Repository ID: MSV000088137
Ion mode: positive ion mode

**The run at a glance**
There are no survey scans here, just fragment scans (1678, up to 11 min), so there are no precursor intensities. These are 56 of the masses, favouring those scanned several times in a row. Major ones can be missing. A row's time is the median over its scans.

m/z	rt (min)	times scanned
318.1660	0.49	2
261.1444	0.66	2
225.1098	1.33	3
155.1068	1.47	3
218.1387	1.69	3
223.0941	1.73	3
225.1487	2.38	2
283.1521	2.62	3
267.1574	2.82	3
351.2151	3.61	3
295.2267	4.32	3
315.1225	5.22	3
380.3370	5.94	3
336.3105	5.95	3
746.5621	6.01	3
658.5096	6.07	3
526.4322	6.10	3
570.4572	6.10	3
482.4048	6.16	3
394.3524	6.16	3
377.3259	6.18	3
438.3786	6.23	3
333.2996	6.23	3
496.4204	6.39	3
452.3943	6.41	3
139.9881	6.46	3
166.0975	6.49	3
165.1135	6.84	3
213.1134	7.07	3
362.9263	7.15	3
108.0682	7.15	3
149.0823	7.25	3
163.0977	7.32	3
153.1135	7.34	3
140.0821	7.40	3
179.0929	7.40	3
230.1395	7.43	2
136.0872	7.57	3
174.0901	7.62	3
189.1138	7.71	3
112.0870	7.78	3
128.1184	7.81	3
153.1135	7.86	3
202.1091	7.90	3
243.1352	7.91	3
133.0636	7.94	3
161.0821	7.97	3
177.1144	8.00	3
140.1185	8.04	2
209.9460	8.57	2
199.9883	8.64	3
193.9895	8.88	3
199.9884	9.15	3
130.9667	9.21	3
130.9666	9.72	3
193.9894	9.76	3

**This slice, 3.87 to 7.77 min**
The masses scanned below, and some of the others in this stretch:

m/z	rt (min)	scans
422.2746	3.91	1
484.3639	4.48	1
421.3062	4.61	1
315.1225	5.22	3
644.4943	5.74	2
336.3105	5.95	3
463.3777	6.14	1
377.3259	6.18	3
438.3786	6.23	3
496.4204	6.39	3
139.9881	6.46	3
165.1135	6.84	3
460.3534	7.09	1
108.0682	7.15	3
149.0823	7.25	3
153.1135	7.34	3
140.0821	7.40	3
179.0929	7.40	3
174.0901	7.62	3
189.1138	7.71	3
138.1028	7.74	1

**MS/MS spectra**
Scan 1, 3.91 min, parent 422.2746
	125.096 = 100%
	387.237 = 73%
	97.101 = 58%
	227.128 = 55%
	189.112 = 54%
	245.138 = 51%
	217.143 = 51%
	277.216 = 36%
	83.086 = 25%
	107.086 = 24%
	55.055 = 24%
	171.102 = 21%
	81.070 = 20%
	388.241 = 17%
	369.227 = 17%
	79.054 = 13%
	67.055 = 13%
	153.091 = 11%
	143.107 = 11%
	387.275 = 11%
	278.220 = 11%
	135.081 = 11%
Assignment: Likely formula C20H36O8 ([M+NH4]+, ion C20H40NO8+). Confidence 0.99.
Peak assignments: m/z 387.237 C20H35O7+ (H2O + NH3 lost); m/z 369.227 C20H33O6+ (2 H2O + NH3 lost); m/z 277.216 C18H29O2+; m/z 245.138 C12H21O5+; m/z 227.128 C12H19O4+; m/z 217.143 C11H21O4+; m/z 189.112 C9H17O4+; m/z 171.102 C9H15O3+; m/z 153.091 C9H13O2+; m/z 143.107 C8H15O2+; m/z 135.081 C9H11O+; m/z 125.096 C8H13O+; m/z 107.086 C8H11+; m/z 97.101 C7H13+; m/z 83.086 C6H11+; m/z 81.070 C6H9+; m/z 79.054 C6H7+; m/z 67.055 C5H7+; m/z 55.055 C4H7+

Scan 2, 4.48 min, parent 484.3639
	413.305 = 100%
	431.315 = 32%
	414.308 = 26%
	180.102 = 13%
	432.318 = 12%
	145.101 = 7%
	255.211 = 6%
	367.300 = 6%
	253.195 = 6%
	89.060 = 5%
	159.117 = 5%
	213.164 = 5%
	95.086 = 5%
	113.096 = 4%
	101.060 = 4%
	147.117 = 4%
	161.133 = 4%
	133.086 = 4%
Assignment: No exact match. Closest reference: trihydroxycholestanoic acid, CC(CCCC(C)C1CCC2C3C(O)CC4CC(O)CCC4(C)C3CC(O)C12C)C(=O)O ([M+NH4]+ 468.3684), shifted by +15.9949 (+O). (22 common, 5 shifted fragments) Ion C27H50NO6+, neutral C27H46O6. The scaffold is a hypothesis.
Peak assignments: m/z 431.315 C27H43O4+ (2 H2O + NH3 lost); m/z 413.305 C27H41O3+; m/z 255.211 C19H27+; m/z 253.195 C19H25+; m/z 213.164 C16H21+; m/z 161.133 C12H17+; m/z 159.117 C12H15+; m/z 147.117 C11H15+; m/z 145.101 C11H13+; m/z 113.096 C7H13O+; m/z 95.086 C7H11+

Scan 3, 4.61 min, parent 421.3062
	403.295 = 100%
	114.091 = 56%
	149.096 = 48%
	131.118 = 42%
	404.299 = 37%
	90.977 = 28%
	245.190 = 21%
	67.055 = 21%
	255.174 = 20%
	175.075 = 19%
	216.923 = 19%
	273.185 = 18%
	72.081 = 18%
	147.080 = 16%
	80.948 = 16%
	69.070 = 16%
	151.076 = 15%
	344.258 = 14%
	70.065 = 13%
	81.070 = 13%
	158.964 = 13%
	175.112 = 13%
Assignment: Likely formula C24H40N2O4 ([M+H]+, ion C24H41N2O4+). Confidence 0.78.
Peak assignments: m/z 403.295 C24H39N2O3+ (H2O lost); m/z 344.258 C22H34NO2+ (C2H7NO2 lost); m/z 273.185 C18H25O2+; m/z 245.190 C17H25O+; m/z 175.112 C12H15O+; m/z 175.075 C11H11O2+; m/z 151.076 C9H11O2+; m/z 149.096 C10H13O+; m/z 147.080 C10H11O+; m/z 131.118 C6H15N2O+; m/z 114.091 C6H12NO+; m/z 81.070 C6H9+; m/z 72.081 C4H10N+; m/z 70.065 C4H8N+; m/z 69.070 C5H9+; m/z 67.055 C5H7+

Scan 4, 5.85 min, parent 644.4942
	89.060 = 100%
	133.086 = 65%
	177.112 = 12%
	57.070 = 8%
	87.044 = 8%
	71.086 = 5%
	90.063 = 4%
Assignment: Level 3: related to the [M+NH4]+ ion of Polidocanol, CCCCCCCCCCCCOCCOCCOCCOCCOCCOCCOCCOCCOCCO, with +C2H4O (+44.0262 Da). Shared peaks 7, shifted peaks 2. Ion C32H70NO11+, neutral C32H66O11. The scaffold is a hypothesis.
Peak assignments: m/z 177.112 C8H17O4+; m/z 133.086 C6H13O3+; m/z 89.060 C4H9O2+; m/z 87.044 C4H7O2+; m/z 71.086 C5H11+; m/z 57.070 C4H9+

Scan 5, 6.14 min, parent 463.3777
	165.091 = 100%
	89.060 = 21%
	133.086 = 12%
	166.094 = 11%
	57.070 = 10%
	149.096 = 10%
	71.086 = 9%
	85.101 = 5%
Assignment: Ion formula C29H51O4+; adduct and structure open. Confidence 0.95.
Peak assignments: m/z 165.091 C10H13O2+; m/z 149.096 C10H13O+; m/z 85.101 C6H13+; m/z 71.086 C5H11+; m/z 57.070 C4H9+

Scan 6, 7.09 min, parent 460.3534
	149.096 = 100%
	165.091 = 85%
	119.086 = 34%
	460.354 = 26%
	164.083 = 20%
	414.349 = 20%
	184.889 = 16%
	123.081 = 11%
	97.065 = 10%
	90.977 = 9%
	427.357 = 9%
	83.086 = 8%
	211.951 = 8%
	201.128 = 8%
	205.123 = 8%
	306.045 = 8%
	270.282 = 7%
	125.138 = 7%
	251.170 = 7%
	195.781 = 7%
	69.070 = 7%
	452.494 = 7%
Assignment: Formula only (level 4): C27H45N3O3, [M+H]+.
Peak assignments: m/z 460.354 C27H46N3O3+ precursor; m/z 414.349 C26H44N3O+ (CH2O2 lost); m/z 205.123 C13H17O2+; m/z 201.128 C14H17O+; m/z 165.091 C10H13O2+; m/z 164.083 C10H12O2+•; m/z 149.096 C10H13O+; m/z 123.081 C8H11O+; m/z 119.086 C9H11+; m/z 97.065 C6H9O+; m/z 83.086 C6H11+; m/z 69.070 C5H9+

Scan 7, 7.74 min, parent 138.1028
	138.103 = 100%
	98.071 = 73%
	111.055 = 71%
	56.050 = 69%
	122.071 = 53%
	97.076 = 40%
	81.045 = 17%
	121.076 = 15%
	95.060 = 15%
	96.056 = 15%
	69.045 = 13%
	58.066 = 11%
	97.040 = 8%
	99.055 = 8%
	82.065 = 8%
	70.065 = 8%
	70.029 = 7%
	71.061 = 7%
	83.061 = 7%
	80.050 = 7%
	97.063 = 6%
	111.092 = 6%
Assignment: Ion formula C7H12N3+; adduct and structure open. Confidence 0.96.
Peak assignments: m/z 138.103 C7H12N3+ precursor; m/z 122.071 C6H8N3+ (CH4 lost); m/z 121.076 C7H9N2+ (NH3 lost); m/z 111.092 C6H11N2+ (HCN lost); m/z 98.071 C4H8N3+ (C3H4 lost); m/z 97.076 C5H9N2+ (C2H3N lost); m/z 96.056 C4H6N3+ (C3H6 lost); m/z 95.060 C5H7N2+ (C2H5N lost); m/z 83.061 C4H7N2+ (C3H5N lost); m/z 82.065 C5H8N+ (C2H4N2 lost); m/z 81.045 C4H5N2+ (C3H7N lost); m/z 80.050 C5H6N+ (C2H6N2 lost); m/z 71.061 C3H7N2+ (C4H5N lost); m/z 70.065 C4H8N+ (C3H4N2 lost); m/z 69.045 C3H5N2+ (C4H7N lost); m/z 58.066 C3H8N+ (C4H4N2 lost); m/z 56.050 C3H6N+ (C4H6N2 lost)

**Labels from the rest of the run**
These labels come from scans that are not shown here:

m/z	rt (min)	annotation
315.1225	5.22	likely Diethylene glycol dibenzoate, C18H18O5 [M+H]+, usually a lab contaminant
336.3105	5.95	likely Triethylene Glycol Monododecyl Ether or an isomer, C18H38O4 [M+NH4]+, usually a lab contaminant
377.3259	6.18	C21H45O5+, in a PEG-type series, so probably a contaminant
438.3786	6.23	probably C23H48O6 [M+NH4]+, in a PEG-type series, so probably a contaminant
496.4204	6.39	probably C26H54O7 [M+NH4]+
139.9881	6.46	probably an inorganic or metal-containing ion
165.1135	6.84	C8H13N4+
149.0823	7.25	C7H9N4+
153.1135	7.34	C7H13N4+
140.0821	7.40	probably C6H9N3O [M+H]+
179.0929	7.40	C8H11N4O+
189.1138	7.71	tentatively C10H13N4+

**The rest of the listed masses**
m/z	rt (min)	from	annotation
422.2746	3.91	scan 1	probably C20H36O8 [M+NH4]+
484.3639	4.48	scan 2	probably C27H46O6 [M+NH4]+
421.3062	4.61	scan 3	probably C24H40N2O4 [M+H]+
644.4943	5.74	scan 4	probably C32H66O11 [M+NH4]+, in a PEG-type series, so probably a contaminant
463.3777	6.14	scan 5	C29H51O4+
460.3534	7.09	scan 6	probably C27H45N3O3 [M+H]+
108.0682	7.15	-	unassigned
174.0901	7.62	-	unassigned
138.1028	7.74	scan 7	C7H12N3+